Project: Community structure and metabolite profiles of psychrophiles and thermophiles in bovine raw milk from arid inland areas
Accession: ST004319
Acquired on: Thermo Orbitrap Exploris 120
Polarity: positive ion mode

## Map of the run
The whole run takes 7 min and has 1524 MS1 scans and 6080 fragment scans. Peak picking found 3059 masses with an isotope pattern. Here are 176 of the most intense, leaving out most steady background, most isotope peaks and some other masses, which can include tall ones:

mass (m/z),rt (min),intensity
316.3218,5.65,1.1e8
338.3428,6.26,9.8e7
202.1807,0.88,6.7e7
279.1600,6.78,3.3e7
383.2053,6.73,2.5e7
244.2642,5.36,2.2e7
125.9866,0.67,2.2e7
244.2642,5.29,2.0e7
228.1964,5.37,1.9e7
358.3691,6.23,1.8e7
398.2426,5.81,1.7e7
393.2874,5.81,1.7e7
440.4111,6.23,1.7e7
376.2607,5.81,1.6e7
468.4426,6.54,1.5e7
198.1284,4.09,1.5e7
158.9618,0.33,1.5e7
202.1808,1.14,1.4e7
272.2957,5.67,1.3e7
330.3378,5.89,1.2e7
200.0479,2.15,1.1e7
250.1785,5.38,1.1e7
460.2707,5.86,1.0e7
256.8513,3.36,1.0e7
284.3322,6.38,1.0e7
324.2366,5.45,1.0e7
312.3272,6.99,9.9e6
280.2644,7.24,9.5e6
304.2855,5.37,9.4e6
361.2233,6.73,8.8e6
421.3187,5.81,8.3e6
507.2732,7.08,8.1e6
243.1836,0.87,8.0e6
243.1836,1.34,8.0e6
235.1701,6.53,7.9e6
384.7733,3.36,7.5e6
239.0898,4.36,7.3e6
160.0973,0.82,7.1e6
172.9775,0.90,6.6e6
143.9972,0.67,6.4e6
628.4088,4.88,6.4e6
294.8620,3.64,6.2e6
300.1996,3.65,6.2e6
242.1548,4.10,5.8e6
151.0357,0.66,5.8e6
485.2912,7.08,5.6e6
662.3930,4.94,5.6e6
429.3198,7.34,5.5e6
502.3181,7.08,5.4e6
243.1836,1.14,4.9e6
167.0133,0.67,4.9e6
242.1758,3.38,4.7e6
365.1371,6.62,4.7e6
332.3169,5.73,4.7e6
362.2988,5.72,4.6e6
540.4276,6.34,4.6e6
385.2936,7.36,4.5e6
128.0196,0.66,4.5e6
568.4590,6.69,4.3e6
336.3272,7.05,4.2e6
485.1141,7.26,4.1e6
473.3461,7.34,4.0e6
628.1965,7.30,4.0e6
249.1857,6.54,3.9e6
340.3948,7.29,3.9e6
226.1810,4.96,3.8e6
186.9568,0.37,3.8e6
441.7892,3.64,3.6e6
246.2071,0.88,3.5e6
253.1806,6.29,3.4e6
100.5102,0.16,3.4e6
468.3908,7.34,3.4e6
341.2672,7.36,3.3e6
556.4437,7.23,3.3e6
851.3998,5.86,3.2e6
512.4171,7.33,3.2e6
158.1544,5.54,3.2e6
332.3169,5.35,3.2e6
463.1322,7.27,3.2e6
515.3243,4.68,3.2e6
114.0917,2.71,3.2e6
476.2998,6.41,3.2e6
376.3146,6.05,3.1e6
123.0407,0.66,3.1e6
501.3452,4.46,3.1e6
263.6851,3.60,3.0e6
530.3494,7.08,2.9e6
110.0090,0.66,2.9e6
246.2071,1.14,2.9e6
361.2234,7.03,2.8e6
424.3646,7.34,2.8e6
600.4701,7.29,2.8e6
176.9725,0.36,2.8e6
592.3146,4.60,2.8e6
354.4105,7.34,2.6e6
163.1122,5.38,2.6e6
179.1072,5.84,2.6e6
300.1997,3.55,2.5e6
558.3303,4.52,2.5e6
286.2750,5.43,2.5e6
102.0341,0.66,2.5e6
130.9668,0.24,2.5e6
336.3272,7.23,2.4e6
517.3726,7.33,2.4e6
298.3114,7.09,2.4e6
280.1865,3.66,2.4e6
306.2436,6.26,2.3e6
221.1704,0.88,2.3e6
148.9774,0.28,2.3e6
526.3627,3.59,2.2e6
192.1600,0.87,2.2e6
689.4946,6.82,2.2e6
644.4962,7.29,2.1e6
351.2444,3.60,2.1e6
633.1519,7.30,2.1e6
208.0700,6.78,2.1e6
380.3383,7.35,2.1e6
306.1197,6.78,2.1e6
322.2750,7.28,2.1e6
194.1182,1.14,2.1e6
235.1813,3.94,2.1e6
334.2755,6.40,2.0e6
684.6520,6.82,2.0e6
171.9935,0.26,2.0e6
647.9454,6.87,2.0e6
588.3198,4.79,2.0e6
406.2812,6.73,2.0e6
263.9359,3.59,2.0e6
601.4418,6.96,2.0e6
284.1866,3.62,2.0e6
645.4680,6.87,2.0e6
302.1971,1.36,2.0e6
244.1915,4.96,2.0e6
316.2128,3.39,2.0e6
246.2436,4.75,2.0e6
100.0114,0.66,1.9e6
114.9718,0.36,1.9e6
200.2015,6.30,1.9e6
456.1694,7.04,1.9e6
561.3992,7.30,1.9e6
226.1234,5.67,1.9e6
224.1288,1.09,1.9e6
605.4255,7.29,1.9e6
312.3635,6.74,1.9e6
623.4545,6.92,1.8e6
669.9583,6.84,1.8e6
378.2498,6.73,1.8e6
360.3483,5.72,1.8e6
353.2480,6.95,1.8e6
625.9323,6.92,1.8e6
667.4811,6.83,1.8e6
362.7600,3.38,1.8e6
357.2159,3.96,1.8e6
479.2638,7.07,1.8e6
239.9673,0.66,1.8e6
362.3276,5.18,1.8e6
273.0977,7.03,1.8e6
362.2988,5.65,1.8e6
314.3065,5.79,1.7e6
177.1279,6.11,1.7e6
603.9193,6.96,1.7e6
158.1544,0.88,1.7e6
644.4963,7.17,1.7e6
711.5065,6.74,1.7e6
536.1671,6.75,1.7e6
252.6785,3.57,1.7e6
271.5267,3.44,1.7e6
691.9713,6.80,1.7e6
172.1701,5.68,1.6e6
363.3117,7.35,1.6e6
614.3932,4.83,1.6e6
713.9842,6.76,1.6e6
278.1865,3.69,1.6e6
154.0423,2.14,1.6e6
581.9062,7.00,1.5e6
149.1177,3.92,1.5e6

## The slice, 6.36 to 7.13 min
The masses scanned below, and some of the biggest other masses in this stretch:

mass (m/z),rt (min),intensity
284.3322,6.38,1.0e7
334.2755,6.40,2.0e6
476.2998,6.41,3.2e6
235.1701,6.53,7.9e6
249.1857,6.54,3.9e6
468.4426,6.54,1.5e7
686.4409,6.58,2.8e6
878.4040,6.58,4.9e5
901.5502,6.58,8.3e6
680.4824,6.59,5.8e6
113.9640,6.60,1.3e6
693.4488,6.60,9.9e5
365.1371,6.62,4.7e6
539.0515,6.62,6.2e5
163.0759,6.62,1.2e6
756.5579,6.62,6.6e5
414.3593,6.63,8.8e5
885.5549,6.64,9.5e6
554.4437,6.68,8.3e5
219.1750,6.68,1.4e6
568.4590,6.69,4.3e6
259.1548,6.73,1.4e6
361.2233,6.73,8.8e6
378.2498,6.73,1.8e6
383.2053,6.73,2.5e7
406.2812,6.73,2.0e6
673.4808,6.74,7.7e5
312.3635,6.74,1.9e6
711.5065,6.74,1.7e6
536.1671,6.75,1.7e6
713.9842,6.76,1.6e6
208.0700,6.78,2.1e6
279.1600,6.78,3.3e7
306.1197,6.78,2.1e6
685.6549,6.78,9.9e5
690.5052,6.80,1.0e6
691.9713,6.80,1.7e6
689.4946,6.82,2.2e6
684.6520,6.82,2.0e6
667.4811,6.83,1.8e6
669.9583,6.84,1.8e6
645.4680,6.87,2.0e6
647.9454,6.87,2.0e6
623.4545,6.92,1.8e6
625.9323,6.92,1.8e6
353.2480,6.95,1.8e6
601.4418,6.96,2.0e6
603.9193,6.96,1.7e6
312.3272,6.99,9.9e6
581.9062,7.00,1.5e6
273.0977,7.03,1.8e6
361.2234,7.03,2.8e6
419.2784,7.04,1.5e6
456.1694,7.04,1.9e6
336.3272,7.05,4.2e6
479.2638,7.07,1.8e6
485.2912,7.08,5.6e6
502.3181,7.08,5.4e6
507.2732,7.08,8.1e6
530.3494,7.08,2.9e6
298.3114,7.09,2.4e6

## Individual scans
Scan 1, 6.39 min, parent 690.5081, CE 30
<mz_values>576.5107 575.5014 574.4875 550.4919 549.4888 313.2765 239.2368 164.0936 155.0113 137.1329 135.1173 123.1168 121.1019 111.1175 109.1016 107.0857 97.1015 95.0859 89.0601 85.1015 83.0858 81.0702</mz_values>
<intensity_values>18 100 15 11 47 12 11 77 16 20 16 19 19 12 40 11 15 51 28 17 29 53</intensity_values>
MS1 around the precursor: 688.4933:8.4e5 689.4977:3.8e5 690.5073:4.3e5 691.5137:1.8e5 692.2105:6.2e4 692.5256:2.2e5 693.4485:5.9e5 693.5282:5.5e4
Fragments are those of a phosphatidylethanolamine. Mass fits PE 32:1, C37H72NO8P, as [M+H]+.
Peaks:
81.0702 C6H9+
83.0858 C6H11+
85.1015 C6H13+
95.0859 C7H11+
97.1015 C7H13+
107.0857 C8H11+
109.1016 C8H13+
111.1175 C8H15+
121.1019 C9H13+
123.1168 C9H15+
135.1173 C10H15+
137.1329 C10H17+
155.0113 C3H8O5P+
239.2368 C16H31O+
313.2765 C22H35N+•
549.4888 C35H65O4+

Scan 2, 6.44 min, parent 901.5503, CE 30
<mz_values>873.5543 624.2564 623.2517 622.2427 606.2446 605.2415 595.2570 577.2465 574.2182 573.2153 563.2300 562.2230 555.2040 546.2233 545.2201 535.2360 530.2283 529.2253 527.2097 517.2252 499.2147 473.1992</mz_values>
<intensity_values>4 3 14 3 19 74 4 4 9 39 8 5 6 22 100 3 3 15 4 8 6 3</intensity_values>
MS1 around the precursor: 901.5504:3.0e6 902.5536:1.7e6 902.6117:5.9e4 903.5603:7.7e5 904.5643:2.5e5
C55H73N4O7+; most likely C55H72N4O7 as [M+H]+. No structure assigned. (p = 0.82). Class: Tetrapyrroles and derivatives.
Peaks:
499.2147 C32H27N4O2+
545.2201 C33H29N4O4+
563.2300 C33H31N4O5+
573.2153 C34H29N4O5+
605.2415 C35H33N4O6+
623.2517 C35H35N4O7+
873.5543 C54H73N4O6+ (CO lost)

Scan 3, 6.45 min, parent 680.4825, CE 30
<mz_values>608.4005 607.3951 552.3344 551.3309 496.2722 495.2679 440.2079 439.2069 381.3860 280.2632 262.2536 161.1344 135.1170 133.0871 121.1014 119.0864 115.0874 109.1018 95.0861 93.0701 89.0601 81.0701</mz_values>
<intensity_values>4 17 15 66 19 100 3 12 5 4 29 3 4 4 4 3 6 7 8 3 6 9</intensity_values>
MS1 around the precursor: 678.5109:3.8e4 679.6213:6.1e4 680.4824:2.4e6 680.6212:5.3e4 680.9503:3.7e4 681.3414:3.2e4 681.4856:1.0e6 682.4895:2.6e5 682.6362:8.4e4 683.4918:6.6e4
Tentative composition C42H67NO4P+. Another ion of the same compound would help confirm this. (p = 0.81).
Peaks:
81.0701 C6H9+
95.0861 C7H11+
109.1018 C8H13+
121.1014 C9H13+
262.2536 C18H32N+
495.2679 C30H40O4P+
551.3309 C34H48O4P+

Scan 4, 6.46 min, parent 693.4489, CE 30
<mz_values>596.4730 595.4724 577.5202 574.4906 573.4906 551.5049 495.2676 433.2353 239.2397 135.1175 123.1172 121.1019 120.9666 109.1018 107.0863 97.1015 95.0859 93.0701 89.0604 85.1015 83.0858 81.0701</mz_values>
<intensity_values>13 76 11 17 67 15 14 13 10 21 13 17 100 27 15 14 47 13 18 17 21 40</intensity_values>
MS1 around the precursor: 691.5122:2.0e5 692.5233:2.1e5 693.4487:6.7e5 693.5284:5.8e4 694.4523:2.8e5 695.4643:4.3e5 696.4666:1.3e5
The ion is C37H67NaO8P+. (p = 0.98).
Peaks:
81.0701 C6H9+
83.0858 C6H11+
85.1015 C6H13+
93.0701 C7H9+
95.0859 C7H11+
97.1015 C7H13+
107.0863 C8H11+
109.1018 C8H13+
121.1019 C9H13+
123.1172 C9H15+
135.1175 C10H15+
433.2353 C21H38O7P+
551.5049 C35H67O4+
595.4724 C37H64NaO4+ (H3PO4 lost)

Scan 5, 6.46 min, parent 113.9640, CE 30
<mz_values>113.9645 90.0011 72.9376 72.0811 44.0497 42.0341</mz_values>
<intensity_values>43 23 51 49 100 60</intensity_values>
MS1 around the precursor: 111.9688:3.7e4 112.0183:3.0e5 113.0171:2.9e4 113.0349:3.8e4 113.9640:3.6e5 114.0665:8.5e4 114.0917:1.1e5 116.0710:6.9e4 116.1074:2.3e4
Unassigned.

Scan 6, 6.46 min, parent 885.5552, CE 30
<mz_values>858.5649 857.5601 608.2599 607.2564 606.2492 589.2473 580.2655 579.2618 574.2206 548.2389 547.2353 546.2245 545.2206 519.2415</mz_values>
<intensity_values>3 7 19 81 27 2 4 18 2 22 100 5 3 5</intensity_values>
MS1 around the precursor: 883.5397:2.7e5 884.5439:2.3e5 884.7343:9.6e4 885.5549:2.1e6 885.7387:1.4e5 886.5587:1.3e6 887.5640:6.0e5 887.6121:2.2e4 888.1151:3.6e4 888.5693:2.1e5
C55H73N4O6+; most likely C55H72N4O6 as [M+H]+. No structure assigned. (p = 0.89).
Peaks:
519.2415 C32H31N4O3+
547.2353 C33H31N4O4+
579.2618 C34H35N4O5+
606.2492 C35H34N4O6+•
607.2564 C35H35N4O6+
857.5601 C54H73N4O5+ (CO lost)

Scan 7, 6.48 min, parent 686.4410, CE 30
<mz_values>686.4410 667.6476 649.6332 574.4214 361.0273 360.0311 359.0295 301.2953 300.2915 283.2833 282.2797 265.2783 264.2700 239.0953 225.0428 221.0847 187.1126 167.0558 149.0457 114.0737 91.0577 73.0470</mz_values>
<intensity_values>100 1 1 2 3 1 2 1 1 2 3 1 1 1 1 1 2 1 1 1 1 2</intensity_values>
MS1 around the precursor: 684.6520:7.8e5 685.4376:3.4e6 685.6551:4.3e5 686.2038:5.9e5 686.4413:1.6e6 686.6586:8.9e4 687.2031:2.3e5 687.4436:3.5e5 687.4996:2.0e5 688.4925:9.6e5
No confident match or formula.

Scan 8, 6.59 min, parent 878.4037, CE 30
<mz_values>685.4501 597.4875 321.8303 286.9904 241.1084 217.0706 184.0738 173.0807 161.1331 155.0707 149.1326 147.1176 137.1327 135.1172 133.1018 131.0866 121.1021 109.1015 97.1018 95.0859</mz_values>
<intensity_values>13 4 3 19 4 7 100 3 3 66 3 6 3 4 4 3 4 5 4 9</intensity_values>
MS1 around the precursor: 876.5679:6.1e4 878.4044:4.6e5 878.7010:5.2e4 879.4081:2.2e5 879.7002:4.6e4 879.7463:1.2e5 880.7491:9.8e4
By mass alone: 155.0707 C8H11O3+, 147.1176 C11H15+, 95.0859 C7H11+.

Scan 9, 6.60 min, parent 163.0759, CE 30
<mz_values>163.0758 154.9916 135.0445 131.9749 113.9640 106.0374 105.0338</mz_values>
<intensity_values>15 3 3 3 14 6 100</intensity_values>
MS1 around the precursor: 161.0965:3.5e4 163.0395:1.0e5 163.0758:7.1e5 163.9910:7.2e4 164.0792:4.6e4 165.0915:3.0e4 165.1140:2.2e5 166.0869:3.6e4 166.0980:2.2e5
The ion is C10H11O2+. (p = 1.00).
Chance of each structure for C10H10O2 [M+H]+:
Benzoylacetone, CC(=O)CC(=O)c1ccccc1 (0.41)
Allyl benzoate, C=CCOC(=O)c1ccccc1 (0.10)
not listed (0.49)
Peaks:
105.0338 C7H5O+ (C3H6O lost)
163.0758 C10H11O2+ precursor

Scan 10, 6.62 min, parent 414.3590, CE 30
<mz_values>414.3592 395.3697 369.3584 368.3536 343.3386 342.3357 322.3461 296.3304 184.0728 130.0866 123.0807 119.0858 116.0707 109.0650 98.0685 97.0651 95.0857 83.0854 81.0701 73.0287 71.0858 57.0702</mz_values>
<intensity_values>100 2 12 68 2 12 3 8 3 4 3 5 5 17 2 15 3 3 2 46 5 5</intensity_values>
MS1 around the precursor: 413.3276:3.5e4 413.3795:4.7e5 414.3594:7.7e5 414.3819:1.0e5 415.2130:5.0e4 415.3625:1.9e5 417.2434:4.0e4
The ion is C24H48NO4+. (p = 0.98).
Peaks:
57.0702 C4H9+
71.0858 C5H11+
73.0287 C3H5O2+
97.0651 C6H9O+
109.0650 C7H9O+
116.0707 C5H10NO2+
119.0858 C9H11+
130.0866 C6H12NO2+
368.3536 C23H46NO2+ (CH2O2 lost)
414.3592 C24H48NO4+ precursor

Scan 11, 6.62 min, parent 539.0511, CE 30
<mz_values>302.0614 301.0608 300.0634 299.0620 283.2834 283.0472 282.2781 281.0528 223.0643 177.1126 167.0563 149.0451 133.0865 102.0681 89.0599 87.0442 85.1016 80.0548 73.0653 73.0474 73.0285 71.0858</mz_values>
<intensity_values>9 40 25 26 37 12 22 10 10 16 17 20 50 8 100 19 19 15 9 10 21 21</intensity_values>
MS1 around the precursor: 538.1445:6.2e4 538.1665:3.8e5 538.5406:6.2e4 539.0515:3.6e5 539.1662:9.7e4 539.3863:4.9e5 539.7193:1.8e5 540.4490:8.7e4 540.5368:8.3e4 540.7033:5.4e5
Likely multiply charged ion. Another ion of the same compound would help confirm this. (p = 0.90) The spectrum may be mixed.

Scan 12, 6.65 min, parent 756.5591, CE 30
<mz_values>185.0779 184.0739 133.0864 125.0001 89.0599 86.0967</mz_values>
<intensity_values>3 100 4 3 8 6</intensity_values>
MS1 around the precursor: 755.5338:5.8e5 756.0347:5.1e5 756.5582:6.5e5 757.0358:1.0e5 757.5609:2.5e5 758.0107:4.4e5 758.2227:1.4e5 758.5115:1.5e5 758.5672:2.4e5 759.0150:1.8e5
Level 3: PC 34:3 | C42H78NO8P | [M+H]+.
Peaks:
86.0967 C5H12N+
184.0739 C5H15NO4P+

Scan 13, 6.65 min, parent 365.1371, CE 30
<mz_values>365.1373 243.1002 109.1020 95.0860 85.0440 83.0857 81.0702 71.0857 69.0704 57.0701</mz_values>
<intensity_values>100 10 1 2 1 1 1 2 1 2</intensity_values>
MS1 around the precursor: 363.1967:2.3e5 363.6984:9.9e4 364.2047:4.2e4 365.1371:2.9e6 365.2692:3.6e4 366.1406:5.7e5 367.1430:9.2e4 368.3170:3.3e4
C20H22NaO5+; most likely C20H22O5 as [M+Na]+. No structure assigned. (p = 0.95).
Peaks:
57.0701 C4H9+
69.0704 C5H9+
71.0857 C5H11+
81.0702 C6H9+
83.0857 C6H11+
95.0860 C7H11+
109.1020 C8H13+
243.1002 C13H16NaO3+
365.1373 C20H22NaO5+ precursor

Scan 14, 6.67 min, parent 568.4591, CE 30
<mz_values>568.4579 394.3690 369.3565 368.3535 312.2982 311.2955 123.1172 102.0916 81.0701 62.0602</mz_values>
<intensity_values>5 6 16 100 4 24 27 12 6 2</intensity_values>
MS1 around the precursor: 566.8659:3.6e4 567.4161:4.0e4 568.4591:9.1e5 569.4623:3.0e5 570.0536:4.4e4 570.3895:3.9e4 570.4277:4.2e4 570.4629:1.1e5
The ion is C33H62NO6+. (p = 0.99). Class: Fatty Acyls.
Peaks:
81.0701 C6H9+
102.0916 C5H12NO+
123.1172 C9H15+
311.2955 C20H39O2+
368.3535 C23H46NO2+
394.3690 C25H48NO2+
568.4579 C33H62NO6+ precursor

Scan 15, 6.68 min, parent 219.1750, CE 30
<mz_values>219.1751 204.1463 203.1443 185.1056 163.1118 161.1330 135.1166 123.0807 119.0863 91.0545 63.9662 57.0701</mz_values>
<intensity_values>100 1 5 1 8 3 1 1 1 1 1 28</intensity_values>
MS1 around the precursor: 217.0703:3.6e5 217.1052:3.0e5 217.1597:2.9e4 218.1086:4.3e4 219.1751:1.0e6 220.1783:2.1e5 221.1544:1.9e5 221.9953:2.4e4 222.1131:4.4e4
The ion is C15H23O+. (p = 1.00).
Peaks:
57.0701 C4H9+
135.1166 C10H15+ (C5H8O lost)
161.1330 C12H17+ (C3H6O lost)
163.1118 C11H15O+ (C4H8 lost)
203.1443 C14H19O+ (CH4 lost)
219.1751 C15H23O+ precursor

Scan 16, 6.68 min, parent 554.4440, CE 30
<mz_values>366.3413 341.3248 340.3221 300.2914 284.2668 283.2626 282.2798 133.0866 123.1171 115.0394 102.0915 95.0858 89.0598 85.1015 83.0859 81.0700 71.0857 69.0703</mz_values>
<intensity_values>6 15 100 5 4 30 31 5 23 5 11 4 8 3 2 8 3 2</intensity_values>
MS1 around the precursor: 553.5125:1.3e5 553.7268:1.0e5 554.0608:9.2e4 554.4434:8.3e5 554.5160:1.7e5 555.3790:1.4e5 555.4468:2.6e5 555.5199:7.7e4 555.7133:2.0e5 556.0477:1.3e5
The ion is C32H60NO6+. (p = 0.96).
Peaks:
81.0700 C6H9+
102.0915 C5H12NO+
115.0394 C5H7O3+
123.1171 C9H15+
282.2798 C18H36NO+
300.2914 C18H38NO2+
340.3221 C21H42NO2+

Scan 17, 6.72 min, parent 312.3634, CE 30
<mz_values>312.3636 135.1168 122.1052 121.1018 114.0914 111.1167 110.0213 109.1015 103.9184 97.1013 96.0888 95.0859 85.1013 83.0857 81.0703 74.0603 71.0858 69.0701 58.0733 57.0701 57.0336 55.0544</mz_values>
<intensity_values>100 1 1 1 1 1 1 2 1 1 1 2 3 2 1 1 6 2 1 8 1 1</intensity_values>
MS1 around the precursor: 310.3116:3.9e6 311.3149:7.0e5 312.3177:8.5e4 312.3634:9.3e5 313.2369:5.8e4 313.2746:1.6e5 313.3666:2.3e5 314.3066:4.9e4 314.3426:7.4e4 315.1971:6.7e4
Tentative composition C21H46N+. (p = 0.76).
Peaks:
55.0544 C4H7+
57.0701 C4H9+
69.0701 C5H9+
71.0858 C5H11+
83.0857 C6H11+
85.1013 C6H13+
97.1013 C7H13+
111.1167 C8H15+
312.3636 C21H46N+ precursor

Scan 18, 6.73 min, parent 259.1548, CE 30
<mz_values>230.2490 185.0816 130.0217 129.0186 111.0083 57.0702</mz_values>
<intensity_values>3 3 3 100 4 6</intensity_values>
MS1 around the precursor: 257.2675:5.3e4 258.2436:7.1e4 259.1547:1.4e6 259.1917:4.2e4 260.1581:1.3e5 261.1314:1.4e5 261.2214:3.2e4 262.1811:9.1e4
C13H23O5+; most likely C13H22O5 as [M+H]+. No structure assigned. (p = 0.95).
Chance of each structure for C13H22O5 [M+H]+:
bis(2-methylpropyl) 3-oxopentanedioate, CC(C)COC(=O)CC(=O)CC(=O)OCC(C)C (0.13)
dibutyl 3-oxopentanedioate, CCCCOC(=O)CC(=O)CC(=O)OCCCC (0.08)
dibutyl 2-acetylpropanedioate, CCCCOC(=O)C(C(C)=O)C(=O)OCCCC (0.06)
bis(2-methylpropyl) 2-acetylpropanedioate, CC(=O)C(C(=O)OCC(C)C)C(=O)OCC(C)C (0.05)
not listed (0.68)
Peaks:
57.0702 C4H9+
129.0186 C5H5O4+

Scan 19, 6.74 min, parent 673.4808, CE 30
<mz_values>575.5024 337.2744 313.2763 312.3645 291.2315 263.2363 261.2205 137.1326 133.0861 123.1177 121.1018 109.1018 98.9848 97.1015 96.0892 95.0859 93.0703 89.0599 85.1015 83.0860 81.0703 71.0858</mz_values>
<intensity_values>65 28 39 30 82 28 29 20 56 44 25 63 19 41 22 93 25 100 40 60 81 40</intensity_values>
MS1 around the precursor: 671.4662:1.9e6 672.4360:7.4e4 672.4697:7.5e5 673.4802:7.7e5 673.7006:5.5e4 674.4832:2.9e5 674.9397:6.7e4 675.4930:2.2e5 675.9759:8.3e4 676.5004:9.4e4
C37H70O8P+; most likely C37H69O8P as [M+H]+. No structure assigned. (p = 0.95).
Peaks:
71.0858 C5H11+
81.0703 C6H9+
83.0860 C6H11+
85.1015 C6H13+
93.0703 C7H9+
95.0859 C7H11+
97.1015 C7H13+
98.9848 H4O4P+
109.1018 C8H13+
121.1018 C9H13+
123.1177 C9H15+
137.1326 C10H17+
337.2744 C21H37O3+

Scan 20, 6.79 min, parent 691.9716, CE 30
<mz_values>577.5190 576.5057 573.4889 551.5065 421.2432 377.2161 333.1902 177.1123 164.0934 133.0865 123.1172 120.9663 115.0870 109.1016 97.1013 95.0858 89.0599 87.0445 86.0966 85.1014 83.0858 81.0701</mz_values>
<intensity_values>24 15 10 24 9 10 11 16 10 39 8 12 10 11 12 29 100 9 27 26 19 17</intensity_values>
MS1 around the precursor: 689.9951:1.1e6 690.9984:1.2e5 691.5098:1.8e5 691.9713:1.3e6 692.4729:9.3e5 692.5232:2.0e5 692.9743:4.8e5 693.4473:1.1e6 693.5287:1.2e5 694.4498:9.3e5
Likely multiply charged ion. Another ion of the same compound would help confirm this. (p = 0.90)

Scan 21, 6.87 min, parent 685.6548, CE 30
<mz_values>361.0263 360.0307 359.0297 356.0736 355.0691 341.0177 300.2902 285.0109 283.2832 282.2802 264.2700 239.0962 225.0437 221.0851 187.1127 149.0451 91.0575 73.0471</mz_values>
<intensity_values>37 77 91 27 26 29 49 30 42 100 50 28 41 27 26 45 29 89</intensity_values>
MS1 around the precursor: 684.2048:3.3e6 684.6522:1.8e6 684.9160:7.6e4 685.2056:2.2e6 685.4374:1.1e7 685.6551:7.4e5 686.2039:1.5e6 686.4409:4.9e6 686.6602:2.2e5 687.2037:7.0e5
Likely siloxane background ion. (p = 0.95) The spectrum may be mixed.

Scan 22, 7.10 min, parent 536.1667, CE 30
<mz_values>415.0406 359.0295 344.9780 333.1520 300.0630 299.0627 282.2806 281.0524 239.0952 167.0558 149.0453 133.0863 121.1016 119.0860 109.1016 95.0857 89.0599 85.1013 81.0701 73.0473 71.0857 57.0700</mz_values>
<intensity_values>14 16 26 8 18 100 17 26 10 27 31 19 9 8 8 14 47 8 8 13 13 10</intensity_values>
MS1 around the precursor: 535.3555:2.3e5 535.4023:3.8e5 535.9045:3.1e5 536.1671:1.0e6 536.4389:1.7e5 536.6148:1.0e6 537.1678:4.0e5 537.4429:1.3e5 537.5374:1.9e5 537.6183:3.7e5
By mass alone: 149.0453 C5H9O5+, 133.0863 C6H13O3+, 121.1016 C9H13+, 119.0860 C9H11+, 109.1016 C8H13+, 95.0857 C7H11+, 89.0599 C4H9O2+, 85.1013 C6H13+, 81.0701 C6H9+, 71.0857 C5H11+, 57.0700 C4H9+. The spectrum may be mixed.

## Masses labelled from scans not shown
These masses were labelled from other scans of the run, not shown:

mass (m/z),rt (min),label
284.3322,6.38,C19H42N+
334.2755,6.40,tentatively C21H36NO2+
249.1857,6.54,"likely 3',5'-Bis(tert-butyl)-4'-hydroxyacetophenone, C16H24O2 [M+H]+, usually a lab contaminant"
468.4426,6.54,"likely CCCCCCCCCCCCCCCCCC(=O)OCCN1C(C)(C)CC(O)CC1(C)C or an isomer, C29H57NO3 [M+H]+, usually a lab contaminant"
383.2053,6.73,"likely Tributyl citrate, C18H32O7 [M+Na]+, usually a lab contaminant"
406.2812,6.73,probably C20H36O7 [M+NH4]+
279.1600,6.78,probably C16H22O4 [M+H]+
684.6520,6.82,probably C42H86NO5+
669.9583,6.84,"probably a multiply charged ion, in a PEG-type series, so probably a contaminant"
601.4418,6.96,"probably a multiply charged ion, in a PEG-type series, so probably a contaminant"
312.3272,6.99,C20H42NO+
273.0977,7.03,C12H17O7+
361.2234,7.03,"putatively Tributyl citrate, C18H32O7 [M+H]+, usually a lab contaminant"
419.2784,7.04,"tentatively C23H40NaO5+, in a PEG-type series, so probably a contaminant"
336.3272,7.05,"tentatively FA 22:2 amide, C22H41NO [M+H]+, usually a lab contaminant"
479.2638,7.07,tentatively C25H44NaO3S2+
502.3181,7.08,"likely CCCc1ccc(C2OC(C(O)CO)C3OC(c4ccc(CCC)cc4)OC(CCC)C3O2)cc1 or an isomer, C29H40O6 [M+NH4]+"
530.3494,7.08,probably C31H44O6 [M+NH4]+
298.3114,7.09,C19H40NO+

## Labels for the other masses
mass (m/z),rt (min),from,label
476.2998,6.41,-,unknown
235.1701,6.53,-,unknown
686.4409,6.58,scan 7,unknown
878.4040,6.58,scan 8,unknown
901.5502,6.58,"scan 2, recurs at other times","probably C55H72N4O7 [M+H]+ (perhaps background, or a peak's tail)"
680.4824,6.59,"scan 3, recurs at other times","tentatively C42H67NO4P+ (perhaps background, or a peak's tail)"
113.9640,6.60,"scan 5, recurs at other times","unknown (perhaps background, or a peak's tail)"
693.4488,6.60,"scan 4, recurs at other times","C37H67NaO8P+ (perhaps background, or a peak's tail)"
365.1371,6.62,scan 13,probably C20H22O5 [M+Na]+
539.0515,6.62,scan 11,"probably a multiply charged ion, in a PEG-type series, so probably a contaminant"
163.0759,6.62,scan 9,C10H11O2+
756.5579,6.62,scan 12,"PC 34:3, C42H78NO8P [M+H]+"
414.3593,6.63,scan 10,C24H48NO4+
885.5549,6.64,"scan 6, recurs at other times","probably C55H72N4O6 [M+H]+ (perhaps background, or a peak's tail)"
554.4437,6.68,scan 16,C32H60NO6+
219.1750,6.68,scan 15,C15H23O+
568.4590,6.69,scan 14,C33H62NO6+
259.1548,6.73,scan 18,probably C13H22O5 [M+H]+
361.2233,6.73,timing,"probably [M+H]+ of the molecule that gives 383.2053 (likely Tributyl citrate), usually a lab contaminant"
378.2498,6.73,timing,"probably [M+NH4]+ of the molecule that gives 383.2053 (likely Tributyl citrate), usually a lab contaminant"
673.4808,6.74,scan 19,probably C37H69O8P [M+H]+
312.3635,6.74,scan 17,tentatively C21H46N+
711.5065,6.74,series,"likely an ethoxylated polymer, one of a series with steps of C2H4O"
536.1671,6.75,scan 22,unknown
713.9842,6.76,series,"likely an ethoxylated polymer, one of a series with steps of C2H4O"
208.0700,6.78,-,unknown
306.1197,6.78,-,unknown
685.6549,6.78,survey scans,probably an isotope peak of 684.6520
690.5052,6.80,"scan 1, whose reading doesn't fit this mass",unknown
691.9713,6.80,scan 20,"probably a multiply charged ion, in a PEG-type series, so probably a contaminant"
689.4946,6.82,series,"likely an ethoxylated polymer, one of a series with steps of C2H4O"
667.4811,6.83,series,"likely an ethoxylated polymer, one of a series with steps of C2H4O"
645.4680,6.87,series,"likely an ethoxylated polymer, one of a series with steps of C2H4O"
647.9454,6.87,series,"likely an ethoxylated polymer, one of a series with steps of C2H4O"
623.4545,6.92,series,"likely an ethoxylated polymer, one of a series with steps of C2H4O"
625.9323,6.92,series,"likely an ethoxylated polymer, one of a series with steps of C2H4O"
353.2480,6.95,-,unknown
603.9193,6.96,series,"likely an ethoxylated polymer, one of a series with steps of C2H4O"
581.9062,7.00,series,"likely an ethoxylated polymer, one of a series with steps of C2H4O"
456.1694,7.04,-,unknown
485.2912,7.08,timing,probably [M+H]+ of the molecule that gives 502.3181 (C29H40O6)
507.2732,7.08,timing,probably [M+Na]+ of the molecule that gives 502.3181 (C29H40O6)

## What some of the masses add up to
- At 6.73 min, 3 masses probably come from one molecule, likely Tributyl citrate (C18H32O7), usually a lab contaminant: 383.2053 [M+Na]+, 361.2233 [M+H]+ and 378.2498 [M+NH4]+.
- At 7.08 min, 3 masses probably come from one molecule, likely CCCc1ccc(C2OC(C(O)CO)C3OC(c4ccc(CCC)cc4)OC(CCC)C3O2)cc1 or an isomer (C29H40O6): 502.3181 [M+NH4]+, 485.2912 [M+H]+ and 507.2732 [M+Na]+.